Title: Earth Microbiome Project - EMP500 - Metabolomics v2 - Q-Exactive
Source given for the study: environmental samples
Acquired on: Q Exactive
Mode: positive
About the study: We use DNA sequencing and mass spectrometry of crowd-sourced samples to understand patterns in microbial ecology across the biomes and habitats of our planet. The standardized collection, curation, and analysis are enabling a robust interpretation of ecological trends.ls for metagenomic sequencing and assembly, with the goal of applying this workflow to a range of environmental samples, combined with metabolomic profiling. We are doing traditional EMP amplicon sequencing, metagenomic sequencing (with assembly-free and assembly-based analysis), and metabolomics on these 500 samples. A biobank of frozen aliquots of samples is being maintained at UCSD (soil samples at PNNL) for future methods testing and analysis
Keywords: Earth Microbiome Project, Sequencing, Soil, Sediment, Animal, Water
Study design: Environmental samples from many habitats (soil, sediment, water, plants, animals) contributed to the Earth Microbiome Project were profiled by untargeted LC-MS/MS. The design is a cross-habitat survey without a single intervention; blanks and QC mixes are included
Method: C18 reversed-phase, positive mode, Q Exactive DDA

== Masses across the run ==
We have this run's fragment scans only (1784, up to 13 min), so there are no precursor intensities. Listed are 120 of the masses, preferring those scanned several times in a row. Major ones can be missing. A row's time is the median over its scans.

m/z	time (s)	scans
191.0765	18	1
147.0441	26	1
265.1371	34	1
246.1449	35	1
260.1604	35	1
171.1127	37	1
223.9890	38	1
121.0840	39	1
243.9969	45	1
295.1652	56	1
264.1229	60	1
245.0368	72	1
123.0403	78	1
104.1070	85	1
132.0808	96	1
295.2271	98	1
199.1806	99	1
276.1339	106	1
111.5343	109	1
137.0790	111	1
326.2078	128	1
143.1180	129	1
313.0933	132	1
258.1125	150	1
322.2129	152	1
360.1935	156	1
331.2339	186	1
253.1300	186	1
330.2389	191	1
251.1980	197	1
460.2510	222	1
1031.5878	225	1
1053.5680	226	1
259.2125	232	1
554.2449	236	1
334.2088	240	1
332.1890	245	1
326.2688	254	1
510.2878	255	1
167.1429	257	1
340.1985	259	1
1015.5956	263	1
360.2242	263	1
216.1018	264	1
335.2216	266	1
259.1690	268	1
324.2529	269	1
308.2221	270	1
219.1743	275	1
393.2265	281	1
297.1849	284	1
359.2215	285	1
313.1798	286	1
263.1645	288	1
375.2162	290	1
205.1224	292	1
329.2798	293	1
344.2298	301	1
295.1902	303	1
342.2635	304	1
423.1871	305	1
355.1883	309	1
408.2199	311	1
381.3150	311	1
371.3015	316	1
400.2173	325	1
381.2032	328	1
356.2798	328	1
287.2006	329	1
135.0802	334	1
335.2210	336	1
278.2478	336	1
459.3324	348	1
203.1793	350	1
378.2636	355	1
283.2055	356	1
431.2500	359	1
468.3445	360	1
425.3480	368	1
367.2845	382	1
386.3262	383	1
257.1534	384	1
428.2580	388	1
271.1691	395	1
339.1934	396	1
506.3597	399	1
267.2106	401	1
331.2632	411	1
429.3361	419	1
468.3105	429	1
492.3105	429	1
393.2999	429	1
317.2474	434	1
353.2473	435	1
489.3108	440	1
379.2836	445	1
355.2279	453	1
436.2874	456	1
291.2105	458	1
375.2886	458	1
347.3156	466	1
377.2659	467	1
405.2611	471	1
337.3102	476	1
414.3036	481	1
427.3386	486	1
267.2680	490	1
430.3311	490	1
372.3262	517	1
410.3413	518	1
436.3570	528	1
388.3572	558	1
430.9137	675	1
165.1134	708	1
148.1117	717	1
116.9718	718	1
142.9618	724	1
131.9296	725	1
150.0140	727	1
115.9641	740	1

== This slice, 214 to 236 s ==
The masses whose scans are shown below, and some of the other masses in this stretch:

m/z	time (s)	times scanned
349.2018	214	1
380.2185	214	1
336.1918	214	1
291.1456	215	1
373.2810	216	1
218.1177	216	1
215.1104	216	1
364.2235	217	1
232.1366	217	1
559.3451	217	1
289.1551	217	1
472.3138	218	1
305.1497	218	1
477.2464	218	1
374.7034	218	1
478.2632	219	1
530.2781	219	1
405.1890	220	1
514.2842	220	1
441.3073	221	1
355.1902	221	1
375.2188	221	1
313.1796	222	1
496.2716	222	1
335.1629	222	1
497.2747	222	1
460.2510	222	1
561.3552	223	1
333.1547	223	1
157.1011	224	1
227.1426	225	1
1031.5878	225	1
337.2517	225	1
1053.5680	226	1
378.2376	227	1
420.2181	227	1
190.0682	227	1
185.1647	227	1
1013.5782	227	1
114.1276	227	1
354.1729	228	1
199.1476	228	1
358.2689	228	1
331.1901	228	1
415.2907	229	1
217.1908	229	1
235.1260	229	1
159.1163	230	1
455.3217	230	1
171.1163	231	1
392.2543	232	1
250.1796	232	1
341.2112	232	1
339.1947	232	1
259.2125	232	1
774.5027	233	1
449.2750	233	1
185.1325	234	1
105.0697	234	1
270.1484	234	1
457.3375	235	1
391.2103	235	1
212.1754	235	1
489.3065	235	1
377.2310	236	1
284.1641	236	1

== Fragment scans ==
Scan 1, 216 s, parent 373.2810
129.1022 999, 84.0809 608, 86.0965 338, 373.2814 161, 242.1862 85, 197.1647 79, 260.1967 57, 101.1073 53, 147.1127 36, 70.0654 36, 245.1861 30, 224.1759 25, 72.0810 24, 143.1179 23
[M+H]+ of C18H36N4O4; a weak lead is Lys-Ile-Leu, CCC(C)C(NC(=O)C(N)CCCCN)C(=O)NC(CC(C)C)C(=O)O or something close to it. Class: Polypeptides.
Peaks: 373.2814 C18H37N4O4+ precursor; 260.1967 C12H26N3O3+; 242.1862 C12H24N3O2+; 197.1647 C11H21N2O+; 129.1022 C6H13N2O+; 101.1073 C5H13N2+; 86.0965 C5H12N+; 84.0809 C5H10N+

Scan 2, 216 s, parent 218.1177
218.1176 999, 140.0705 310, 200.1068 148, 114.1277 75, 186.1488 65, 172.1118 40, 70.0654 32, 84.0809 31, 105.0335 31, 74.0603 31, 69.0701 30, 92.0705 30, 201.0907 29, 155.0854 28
Likely formula C13H15NO2 ([M+H]+, ion C13H16NO2+).
Structure candidates for C13H15NO2 [M+H]+, most likely first: 3-benzoylazepan-2-one, O=C1NCCCCC1C(=O)c1ccccc1 (35%); 3-phenacylpiperidin-2-one, O=C(CC1CCCNC1=O)c1ccccc1 (in silico) (4%); none of these (61%)
Peaks: 218.1176 C13H16NO2+ precursor; 201.0907 C13H13O2+ (loss of NH3); 200.1068 C13H14NO+ (loss of H2O); 172.1118 C12H14N+ (loss of CH2O2); 155.0854 C12H11+ (loss of CH5NO2); 140.0705 C7H10NO2+ (loss of C6H6); 105.0335 C7H5O+; 92.0705 C3H10NO2+; 84.0809 C5H10N+; 74.0603 C3H8NO+; 70.0654 C4H8N+; 69.0701 C5H9+

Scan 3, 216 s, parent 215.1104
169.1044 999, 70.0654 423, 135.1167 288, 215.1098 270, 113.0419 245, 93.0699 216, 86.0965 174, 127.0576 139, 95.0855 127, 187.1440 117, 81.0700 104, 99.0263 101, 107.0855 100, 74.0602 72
Mass differences fit CH2O2 to 169.1044. Small ions: 135.1167 C10H15+, 107.0855 C8H11+, 95.0855 C7H11+, 93.0699 C7H9+, 81.0700 C6H9+, 74.0602 C3H8NO+. Formula: undetermined. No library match.

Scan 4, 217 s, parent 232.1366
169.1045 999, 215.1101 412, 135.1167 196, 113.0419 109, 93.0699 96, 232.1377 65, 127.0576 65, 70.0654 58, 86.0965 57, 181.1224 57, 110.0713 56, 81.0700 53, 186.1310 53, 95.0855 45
Composition C11H22NO2S+; not identified further. Class: Carboxylic acids and derivatives.
Peaks: 232.1377 C11H22NO2S+ precursor; 215.1101 C11H19O2S+ (loss of NH3); 186.1310 C10H20NS+ (loss of CH2O2); 181.1224 C11H17O2+; 169.1045 C10H17S+ (loss of CH5NO2); 135.1167 C10H15+; 127.0576 C7H11S+; 113.0419 C6H9S+; 95.0855 C7H11+; 93.0699 C7H9+; 86.0965 C5H12N+; 81.0700 C6H9+; 70.0654 C4H8N+

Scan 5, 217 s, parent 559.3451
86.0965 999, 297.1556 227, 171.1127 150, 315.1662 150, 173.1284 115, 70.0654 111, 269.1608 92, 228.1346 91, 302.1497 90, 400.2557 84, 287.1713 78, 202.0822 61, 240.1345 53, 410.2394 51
Likely formula C25H46N6O8 ([M+H]+, ion C25H47N6O8+). Class: Carboxylic acids and derivatives.
Peaks: 410.2394 C19H32N5O5+; 400.2557 C18H34N5O5+; 315.1662 C13H23N4O5+; 302.1497 C16H20N3O3+; 297.1556 C13H21N4O4+; 287.1713 C12H23N4O4+; 269.1608 C12H21N4O3+; 240.1345 C11H18N3O3+; 228.1346 C10H18N3O3+; 202.0822 C7H12N3O4+; 173.1284 C8H17N2O2+; 171.1127 C8H15N2O2+; 86.0965 C5H12N+; 70.0654 C4H8N+

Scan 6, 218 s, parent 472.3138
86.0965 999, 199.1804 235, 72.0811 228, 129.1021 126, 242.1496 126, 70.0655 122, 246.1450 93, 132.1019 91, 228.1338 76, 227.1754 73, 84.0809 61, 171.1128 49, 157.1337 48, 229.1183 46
Likely formula C22H41N5O6 ([M+H]+, ion C22H42N5O6+).
Peaks: 246.1450 C10H20N3O4+; 242.1496 C11H20N3O3+; 229.1183 C10H17N2O4+; 228.1338 C10H18N3O3+; 227.1754 C12H23N2O2+; 199.1804 C11H23N2O+; 171.1128 C8H15N2O2+; 157.1337 C8H17N2O+; 132.1019 C6H14NO2+; 129.1021 C6H13N2O+; 86.0965 C5H12N+; 84.0809 C5H10N+; 72.0811 C4H10N+; 70.0655 C4H8N+

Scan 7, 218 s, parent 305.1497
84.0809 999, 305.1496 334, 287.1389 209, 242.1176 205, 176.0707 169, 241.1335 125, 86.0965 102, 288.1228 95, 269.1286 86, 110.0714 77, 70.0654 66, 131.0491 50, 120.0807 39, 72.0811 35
Composition C16H21N2O4+; not identified further.
Peaks: 305.1496 C16H21N2O4+ precursor; 288.1228 C16H18NO4+ (loss of NH3); 287.1389 C16H19N2O3+ (loss of H2O); 269.1286 C16H17N2O2+ (loss of 2 H2O); 242.1176 C15H16NO2+ (loss of CH5NO2); 241.1335 C15H17N2O+ (loss of CH2O2 + H2O); 176.0707 C10H10NO2+; 131.0491 C9H7O+; 86.0965 C5H12N+; 84.0809 C5H10N+; 70.0654 C4H8N+

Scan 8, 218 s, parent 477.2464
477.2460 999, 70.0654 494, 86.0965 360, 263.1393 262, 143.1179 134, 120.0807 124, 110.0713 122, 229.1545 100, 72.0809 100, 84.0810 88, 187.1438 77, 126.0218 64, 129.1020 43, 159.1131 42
Small ions: 159.1131 C7H15N2O2+, 143.1179 C7H15N2O+, 129.1020 C6H13N2O+, 120.0807 C8H10N+, 110.0713 C5H8N3+, 86.0965 C5H12N+, 84.0810 C5H10N+, 72.0809 C4H10N+, 70.0654 C4H8N+. Formula: undetermined. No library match.

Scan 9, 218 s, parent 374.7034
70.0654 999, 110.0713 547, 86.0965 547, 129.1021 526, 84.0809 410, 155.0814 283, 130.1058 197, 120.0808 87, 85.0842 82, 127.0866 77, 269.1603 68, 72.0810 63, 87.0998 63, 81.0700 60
Small ions: 155.0814 C7H11N2O2+, 129.1021 C6H13N2O+, 127.0866 C6H11N2O+, 120.0808 C8H10N+, 110.0713 C5H8N3+, 86.0965 C5H12N+, 84.0809 C5H10N+, 81.0700 C6H9+, 72.0810 C4H10N+, 70.0654 C4H8N+. Formula: undetermined. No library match.

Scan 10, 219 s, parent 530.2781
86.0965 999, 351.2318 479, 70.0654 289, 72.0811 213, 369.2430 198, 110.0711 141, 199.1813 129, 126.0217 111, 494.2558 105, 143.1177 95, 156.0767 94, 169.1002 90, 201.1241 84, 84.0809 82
Ion formula probably C26H44NO8S+. Another ion of the same compound would help confirm this.
Peaks: 494.2558 C26H40NO6S+ (loss of 2 H2O); 369.2430 C24H33O3+; 351.2318 C24H31O2+; 169.1002 C13H13+; 126.0217 C2H8NO3S+; 86.0965 C5H12N+; 84.0809 C5H10N+; 72.0811 C4H10N+; 70.0654 C4H8N+

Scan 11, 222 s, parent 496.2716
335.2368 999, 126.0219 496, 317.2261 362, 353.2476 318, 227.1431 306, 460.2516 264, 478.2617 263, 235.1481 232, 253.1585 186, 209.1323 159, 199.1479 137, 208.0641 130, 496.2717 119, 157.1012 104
Composition C26H42NO6S+; not identified further. Class: Steroids and steroid derivatives.
Peaks: 496.2717 C26H42NO6S+ precursor; 478.2617 C26H40NO5S+ (loss of H2O); 460.2516 C26H38NO4S+ (loss of 2 H2O); 353.2476 C24H33O2+; 335.2368 C24H31O+; 317.2261 C24H29+; 253.1585 C18H21O+; 235.1481 C18H19+; 227.1431 C16H19O+; 209.1323 C16H17+; 208.0641 C7H14NO4S+; 199.1479 C15H19+; 157.1012 C12H13+; 126.0219 C2H8NO3S+

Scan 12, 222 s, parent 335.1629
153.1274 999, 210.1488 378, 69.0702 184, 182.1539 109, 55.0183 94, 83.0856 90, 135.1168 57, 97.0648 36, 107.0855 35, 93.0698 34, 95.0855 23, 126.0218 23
Tentatively CCCCCCCC=CC(=O)NCC(=O)NCCS(=O)(=O)O (C14H26N2O5S, [M+H]+).
Structure candidates for C14H26N2O5S [M+H]+, most likely first: CCCCCCCC=CC(=O)NCC(=O)NCCS(=O)(=O)O (69%); none of these (31%)
Peaks: 210.1488 C12H20NO2+; 182.1539 C11H20NO+; 153.1274 C10H17O+; 135.1168 C10H15+; 83.0856 C6H11+; 69.0702 C5H9+; 55.0183 C3H3O+

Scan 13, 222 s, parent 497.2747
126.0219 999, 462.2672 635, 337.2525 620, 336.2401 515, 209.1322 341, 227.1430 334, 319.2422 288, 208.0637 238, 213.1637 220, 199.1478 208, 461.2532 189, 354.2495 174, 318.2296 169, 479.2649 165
Ion formula probably C26H42NO6S+. What was isolated is the M+1 isotope of that ion.

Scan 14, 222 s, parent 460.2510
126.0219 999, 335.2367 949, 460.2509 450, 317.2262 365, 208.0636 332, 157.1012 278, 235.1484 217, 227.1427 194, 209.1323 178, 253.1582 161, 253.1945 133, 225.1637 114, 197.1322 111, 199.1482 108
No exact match. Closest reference: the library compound, CC(CCC(=O)NCCS(=O)(=O)O)C1CCC2C3C(O)CC4CC(=O)CCC4(C)C3CC(O)C12C ([M+H-2H2O]+ 478.2622), shifted by -18.0106 (-H2O). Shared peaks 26, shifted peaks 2. Ion formula C26H38NO4S+. The formula is firmer than the structure.
Peaks: 460.2509 C26H38NO4S+ precursor; 335.2367 C24H31O+; 317.2262 C24H29+; 253.1582 C18H21O+; 235.1484 C18H19+; 227.1427 C16H19O+; 225.1637 C17H21+; 209.1323 C16H17+; 208.0636 C7H14NO4S+; 199.1482 C15H19+; 197.1322 C15H17+; 157.1012 C12H13+; 126.0219 C2H8NO3S+

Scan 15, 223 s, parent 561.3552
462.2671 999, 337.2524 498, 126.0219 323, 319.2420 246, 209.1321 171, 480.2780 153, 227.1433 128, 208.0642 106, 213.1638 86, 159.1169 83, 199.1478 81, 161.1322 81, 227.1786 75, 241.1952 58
Likely formula C28H49NO7S ([M+NH4]+, ion C28H53N2O7S+).
Peaks: 480.2780 C26H42NO5S+; 462.2671 C26H40NO4S+; 337.2524 C16H37N2O3S+; 319.2420 C16H35N2O2S+; 241.1952 C18H25+; 227.1786 C17H23+; 227.1433 C16H19O+; 213.1638 C16H21+; 208.0642 C7H14NO4S+; 199.1478 C15H19+; 161.1322 C12H17+; 159.1169 C12H15+; 126.0219 C2H8NO3S+

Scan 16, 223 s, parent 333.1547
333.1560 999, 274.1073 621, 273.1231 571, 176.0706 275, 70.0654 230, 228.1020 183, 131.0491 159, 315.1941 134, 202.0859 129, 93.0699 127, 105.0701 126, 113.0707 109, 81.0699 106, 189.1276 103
Small ions: 113.0707 C5H9N2O+, 105.0701 C8H9+, 93.0699 C7H9+, 81.0699 C6H9+, 70.0654 C4H8N+. Tentative formulas, best first: C16H21N4O4+, score 0.46. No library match.

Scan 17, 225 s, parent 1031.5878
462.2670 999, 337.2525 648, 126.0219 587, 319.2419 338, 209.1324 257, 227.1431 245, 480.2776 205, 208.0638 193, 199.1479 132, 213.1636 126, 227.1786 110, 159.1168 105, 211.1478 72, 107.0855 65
Composition C52H91N2O14S2+; not identified further. Class: Steroids and steroid derivatives.
Peaks: 480.2776 C26H42NO5S+; 462.2670 C26H40NO4S+; 227.1786 C17H23+; 227.1431 C16H19O+; 213.1636 C16H21+; 211.1478 C16H19+; 208.0638 C7H14NO4S+; 199.1479 C15H19+; 159.1168 C12H15+; 126.0219 C2H8NO3S+; 107.0855 C8H11+

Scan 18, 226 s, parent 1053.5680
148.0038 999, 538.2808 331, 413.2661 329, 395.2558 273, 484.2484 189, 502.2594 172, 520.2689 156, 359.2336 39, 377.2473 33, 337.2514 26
Composition C52H90N2NaO14S2+; not identified further. Class: Steroids and steroid derivatives.

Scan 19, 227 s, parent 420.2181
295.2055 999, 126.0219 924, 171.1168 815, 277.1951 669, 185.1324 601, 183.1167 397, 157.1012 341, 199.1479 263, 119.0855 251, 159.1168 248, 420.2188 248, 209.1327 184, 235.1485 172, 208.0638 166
Small ions: 171.1168 C13H15+, 159.1168 C12H15+, 157.1012 C12H13+, 119.0855 C9H11+. Formula: undetermined. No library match.

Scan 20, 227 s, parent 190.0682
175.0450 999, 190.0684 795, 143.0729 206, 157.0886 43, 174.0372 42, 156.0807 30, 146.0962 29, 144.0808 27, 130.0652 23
Composition C11H12NS+; not identified further.
Peaks: 190.0684 C11H12NS+ precursor; 175.0450 C10H9NS+•; 174.0372 C10H8NS+ (loss of CH4); 143.0729 C10H9N+•

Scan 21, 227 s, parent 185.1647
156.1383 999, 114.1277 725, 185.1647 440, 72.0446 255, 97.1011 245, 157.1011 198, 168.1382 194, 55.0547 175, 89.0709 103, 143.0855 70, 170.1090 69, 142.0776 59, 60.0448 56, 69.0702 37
Composition C10H21N2O+; not identified further.
Peaks: 185.1647 C10H21N2O+ precursor; 168.1382 C10H18NO+ (loss of NH3); 156.1383 C9H18NO+ (loss of CH3N); 114.1277 C7H16N+ (loss of C3H5NO); 97.1011 C7H13+ (loss of C3H8N2O); 89.0709 C3H9N2O+ (loss of C7H12); 72.0446 C3H6NO+; 60.0448 C2H6NO+; 55.0547 C4H7+

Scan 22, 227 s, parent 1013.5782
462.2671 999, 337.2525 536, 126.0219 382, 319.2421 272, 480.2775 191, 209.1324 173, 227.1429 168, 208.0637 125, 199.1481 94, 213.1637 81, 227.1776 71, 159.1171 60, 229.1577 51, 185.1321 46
Ion formula probably C52H89N2O13S2+. Another ion of the same compound would help confirm this.
Peaks: 480.2775 C26H42NO5S+; 462.2671 C26H40NO4S+; 229.1577 C16H21O+; 227.1429 C16H19O+; 213.1637 C16H21+; 208.0637 C7H14NO4S+; 199.1481 C15H19+; 185.1321 C14H17+; 159.1171 C12H15+; 126.0219 C2H8NO3S+

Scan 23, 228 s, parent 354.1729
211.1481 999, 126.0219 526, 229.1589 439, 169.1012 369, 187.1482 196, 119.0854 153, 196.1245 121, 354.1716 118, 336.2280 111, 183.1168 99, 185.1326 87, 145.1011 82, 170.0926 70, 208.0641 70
Likely formula C18H27NO4S ([M+H]+, ion C18H28NO4S+). A better scan would help confirm this.
Structure candidates for C18H27NO4S [M+H]+, most likely first: C=C1CCCC2(C)CC3OC(=O)C(CSCC(N)C(=O)O)C3CC12 (25%); CC1=CC2OC(=O)C(CSCC(N)C(=O)O)C2CCC(C)=CCC1 (20%); none of these (55%)
Peaks: 354.1716 C18H28NO4S+ precursor; 229.1589 C16H21O+; 211.1481 C16H19+; 208.0641 C7H14NO4S+; 196.1245 C15H16+•; 187.1482 C14H19+; 185.1326 C14H17+; 183.1168 C14H15+; 169.1012 C13H13+; 145.1011 C11H13+; 126.0219 C2H8NO3S+; 119.0854 C9H11+

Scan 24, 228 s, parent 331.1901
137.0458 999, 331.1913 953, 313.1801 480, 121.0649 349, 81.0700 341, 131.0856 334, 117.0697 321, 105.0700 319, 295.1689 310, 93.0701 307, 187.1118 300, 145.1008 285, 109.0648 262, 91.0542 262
Composition C20H27O4+; not identified further.
Peaks: 331.1913 C20H27O4+ precursor; 313.1801 C20H25O3+ (loss of H2O); 295.1689 C20H23O2+ (loss of 2 H2O); 187.1118 C13H15O+; 145.1008 C11H13+; 131.0856 C10H11+; 121.0649 C8H9O+; 117.0697 C9H9+; 109.0648 C7H9O+; 105.0700 C8H9+; 93.0701 C7H9+; 91.0542 C7H7+; 81.0700 C6H9+

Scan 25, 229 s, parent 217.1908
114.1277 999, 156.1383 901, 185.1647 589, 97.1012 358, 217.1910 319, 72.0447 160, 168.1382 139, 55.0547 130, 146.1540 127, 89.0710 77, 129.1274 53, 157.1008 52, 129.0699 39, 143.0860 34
Composition C11H25N2O2+; not identified further.
Peaks: 217.1910 C11H25N2O2+ precursor; 185.1647 C10H21N2O+ (loss of CH4O); 168.1382 C10H18NO+; 156.1383 C9H18NO+ (loss of C2H7NO); 146.1540 C8H20NO+ (loss of C3H5NO); 129.1274 C8H17O+ (loss of C3H8N2O); 114.1277 C7H16N+; 97.1012 C7H13+; 89.0710 C3H9N2O+; 72.0447 C3H6NO+; 55.0547 C4H7+

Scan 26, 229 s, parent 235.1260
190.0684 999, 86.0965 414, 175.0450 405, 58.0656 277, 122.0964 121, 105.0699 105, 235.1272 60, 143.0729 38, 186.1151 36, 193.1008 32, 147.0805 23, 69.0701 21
Likely formula C13H18N2S ([M+H]+, ion C13H19N2S+). Class: Indoles and derivatives.
Structure candidates for C13H18N2S [M+H]+, most likely first: 5-MeS-DMT, CSc1ccc2[nH]cc(CCN(C)C)c2c1 (26%); CSc1[nH]c2ccccc2c1CCN(C)C (in silico) (7%); N,N-dimethyl-2-(4-methylsulfanyl-1H-indol-3-yl)ethanamine, CSc1cccc2[nH]cc(CCN(C)C)c12 (5%); none of these (62%)
Peaks: 235.1272 C13H19N2S+ precursor; 190.0684 C11H12NS+ (loss of C2H7N); 175.0450 C10H9NS+•; 122.0964 C8H12N+; 105.0699 C8H9+; 86.0965 C5H12N+; 58.0656 C3H8N+

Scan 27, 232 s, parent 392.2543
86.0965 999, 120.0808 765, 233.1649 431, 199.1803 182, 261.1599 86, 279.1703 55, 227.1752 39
[M+H]+ of C21H33N3O4; a weak lead is Leu-Leu-Phe, CC(C)CC(N)C(=O)NC(CC(C)C)C(=O)NC(Cc1ccccc1)C(=O)O or something close to it.
Structure candidates for C21H33N3O4 [M+H]+, most likely first: Leu-Leu-Phe, CC(C)CC(N)C(=O)NC(CC(C)C)C(=O)NC(Cc1ccccc1)C(=O)O (21%); Ile-Leu-Phe, CCC(C)C(N)C(=O)NC(CC(C)C)C(=O)NC(Cc1ccccc1)C(=O)O (5%); Leu-Ile-Phe, CCC(C)C(NC(=O)C(N)CC(C)C)C(=O)NC(Cc1ccccc1)C(=O)O (5%); Ile-Ile-Phe, CCC(C)C(N)C(=O)NC(C(=O)NC(Cc1ccccc1)C(=O)O)C(C)CC (4%); none of these (65%)
Peaks: 279.1703 C15H23N2O3+; 261.1599 C15H21N2O2+; 233.1649 C14H21N2O+; 199.1803 C11H23N2O+; 120.0808 C8H10N+; 86.0965 C5H12N+

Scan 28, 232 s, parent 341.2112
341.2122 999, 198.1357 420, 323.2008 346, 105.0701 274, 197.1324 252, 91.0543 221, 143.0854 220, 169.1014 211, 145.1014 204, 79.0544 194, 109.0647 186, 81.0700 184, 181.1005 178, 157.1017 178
Mass differences fit H2O to 323.2008. Small ions: 169.1014 C13H13+, 145.1014 C11H13+, 143.0854 C11H11+, 109.0647 C7H9O+, 105.0701 C8H9+, 91.0543 C7H7+, 81.0700 C6H9+, 79.0544 C6H7+. Formula: undetermined. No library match.

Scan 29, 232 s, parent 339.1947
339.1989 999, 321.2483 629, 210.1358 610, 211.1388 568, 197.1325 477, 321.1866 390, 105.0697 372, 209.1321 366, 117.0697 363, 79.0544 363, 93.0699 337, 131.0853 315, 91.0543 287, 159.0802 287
Small ions: 131.0853 C10H11+, 117.0697 C9H9+, 105.0697 C8H9+, 93.0699 C7H9+, 91.0543 C7H7+, 79.0544 C6H7+. Formula: undetermined. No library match.

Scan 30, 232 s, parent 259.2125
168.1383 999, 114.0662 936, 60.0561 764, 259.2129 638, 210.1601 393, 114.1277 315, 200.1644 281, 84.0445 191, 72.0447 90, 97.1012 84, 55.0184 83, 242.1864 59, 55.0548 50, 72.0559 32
Composition C12H27N4O2+; not identified further. Class: Carboxylic acids and derivatives.
Peaks: 259.2129 C12H27N4O2+ precursor; 242.1864 C12H24N3O2+ (loss of NH3); 210.1601 C11H20N3O+; 200.1644 C11H22NO2+ (loss of CH5N3); 168.1383 C10H18NO+ (loss of C2H9N3O); 114.1277 C7H16N+; 114.0662 C4H8N3O+; 97.1012 C7H13+; 84.0445 C4H6NO+; 72.0447 C3H6NO+; 55.0548 C4H7+; 55.0184 C3H3O+

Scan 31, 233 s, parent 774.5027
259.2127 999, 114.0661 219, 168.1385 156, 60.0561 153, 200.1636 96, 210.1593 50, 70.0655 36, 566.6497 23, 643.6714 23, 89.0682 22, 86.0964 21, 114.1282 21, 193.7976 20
Small ions: 168.1385 C10H18NO+, 114.0661 C4H8N3O+. Formula: undetermined. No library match.

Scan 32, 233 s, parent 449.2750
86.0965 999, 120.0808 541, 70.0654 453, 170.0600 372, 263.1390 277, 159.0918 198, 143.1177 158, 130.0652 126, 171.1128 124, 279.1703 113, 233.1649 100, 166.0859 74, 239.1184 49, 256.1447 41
Likely formula C23H36N4O5 ([M+H]+, ion C23H37N4O5+).
Peaks: 279.1703 C15H23N2O3+; 263.1390 C14H19N2O3+; 256.1447 C15H18N3O+; 239.1184 C15H15N2O+; 233.1649 C14H21N2O+; 171.1128 C8H15N2O2+; 170.0600 C11H8NO+; 166.0859 C9H12NO2+; 159.0918 C10H11N2+; 143.1177 C7H15N2O+; 130.0652 C9H8N+; 120.0808 C8H10N+; 86.0965 C5H12N+; 70.0654 C4H8N+

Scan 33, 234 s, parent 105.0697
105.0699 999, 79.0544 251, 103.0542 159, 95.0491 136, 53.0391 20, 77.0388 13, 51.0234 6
Composition C8H9+; not identified further.

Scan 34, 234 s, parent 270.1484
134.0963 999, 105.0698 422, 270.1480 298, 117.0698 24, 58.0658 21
Likely formula C17H19NO2 ([M+H]+, ion C17H20NO2+).
Structure candidates for C17H19NO2 [M+H]+, most likely first: 4-[2-(3-phenylprop-2-enylamino)ethyl]benzene-1,2-diol, Oc1ccc(CCNCC=Cc2ccccc2)cc1O (26%); 3-phenyl-2-(2-phenylethylamino)propanoic acid, O=C(O)C(Cc1ccccc1)NCCc1ccccc1 (8%); 2-phenyl-3-(2-phenylethylamino)propanoic acid, O=C(O)C(CNCCc1ccccc1)c1ccccc1 (7%); none of these (59%)
Peaks: 270.1480 C17H20NO2+ precursor; 134.0963 C9H12N+; 105.0698 C8H9+

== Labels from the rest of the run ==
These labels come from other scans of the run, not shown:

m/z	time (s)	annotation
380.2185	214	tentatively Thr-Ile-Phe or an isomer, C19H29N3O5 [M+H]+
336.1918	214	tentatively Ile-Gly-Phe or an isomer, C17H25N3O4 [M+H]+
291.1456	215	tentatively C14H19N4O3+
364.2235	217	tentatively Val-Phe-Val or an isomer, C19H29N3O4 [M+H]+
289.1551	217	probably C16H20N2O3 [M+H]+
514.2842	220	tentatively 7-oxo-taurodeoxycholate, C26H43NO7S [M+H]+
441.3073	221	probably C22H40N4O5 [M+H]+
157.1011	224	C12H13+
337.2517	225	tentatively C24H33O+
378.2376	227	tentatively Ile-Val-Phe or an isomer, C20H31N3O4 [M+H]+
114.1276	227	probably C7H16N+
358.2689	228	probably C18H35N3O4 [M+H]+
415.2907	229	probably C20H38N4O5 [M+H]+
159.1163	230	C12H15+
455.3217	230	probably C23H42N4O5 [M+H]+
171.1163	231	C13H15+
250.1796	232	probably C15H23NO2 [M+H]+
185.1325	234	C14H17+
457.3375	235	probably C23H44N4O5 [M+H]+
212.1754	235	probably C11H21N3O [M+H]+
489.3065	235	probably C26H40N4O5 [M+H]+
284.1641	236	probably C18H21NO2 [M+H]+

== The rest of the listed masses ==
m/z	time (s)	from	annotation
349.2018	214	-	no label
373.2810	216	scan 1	tentatively Lys-Ile-Leu or an isomer, C18H36N4O4 [M+H]+
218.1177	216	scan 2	probably C13H15NO2 [M+H]+
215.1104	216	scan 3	no label
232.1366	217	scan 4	C11H22NO2S+
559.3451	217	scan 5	probably C25H46N6O8 [M+H]+
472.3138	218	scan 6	probably C22H41N5O6 [M+H]+
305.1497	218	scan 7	C16H21N2O4+
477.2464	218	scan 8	no label
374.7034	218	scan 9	no label
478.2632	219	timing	probably [M+H-2H2O]+ of the molecule that gives 514.2842 (tentatively 7-oxo-taurodeoxycholate)
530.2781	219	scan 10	tentatively C26H44NO8S+
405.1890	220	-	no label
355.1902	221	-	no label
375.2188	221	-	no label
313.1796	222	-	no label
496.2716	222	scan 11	C26H42NO6S+
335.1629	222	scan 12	tentatively CCCCCCCC=CC(=O)NCC(=O)NCCS(=O)(=O)O, C14H26N2O5S [M+H]+
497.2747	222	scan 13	perhaps an isotope peak of C26H42NO6S+
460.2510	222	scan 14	C26H38NO4S+
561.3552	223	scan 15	probably C28H49NO7S [M+NH4]+
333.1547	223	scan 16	no label
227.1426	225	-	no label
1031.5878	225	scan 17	C52H91N2O14S2+
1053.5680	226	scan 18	C52H90N2NaO14S2+
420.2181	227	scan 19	no label
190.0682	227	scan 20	C11H12NS+
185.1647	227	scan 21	C10H21N2O+
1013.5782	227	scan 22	tentatively C52H89N2O13S2+
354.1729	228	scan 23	probably C18H27NO4S [M+H]+
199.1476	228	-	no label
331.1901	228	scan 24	C20H27O4+
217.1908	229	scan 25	C11H25N2O2+
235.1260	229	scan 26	probably C13H18N2S [M+H]+
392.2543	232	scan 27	tentatively Leu-Leu-Phe or an isomer, C21H33N3O4 [M+H]+
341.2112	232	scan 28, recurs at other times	no label (perhaps background, or a peak's tail)
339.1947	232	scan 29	no label
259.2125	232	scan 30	C12H27N4O2+
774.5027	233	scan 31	no label
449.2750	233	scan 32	probably C23H36N4O5 [M+H]+
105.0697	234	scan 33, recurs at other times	probably C8H9+ (perhaps background, or a peak's tail)
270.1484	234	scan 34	probably C17H19NO2 [M+H]+
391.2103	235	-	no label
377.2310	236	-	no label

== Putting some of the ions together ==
- At 220 s, 2 masses probably come from one molecule, tentatively 7-oxo-taurodeoxycholate (C26H43NO7S): 514.2842 [M+H]+ and 478.2632 [M+H-2H2O]+.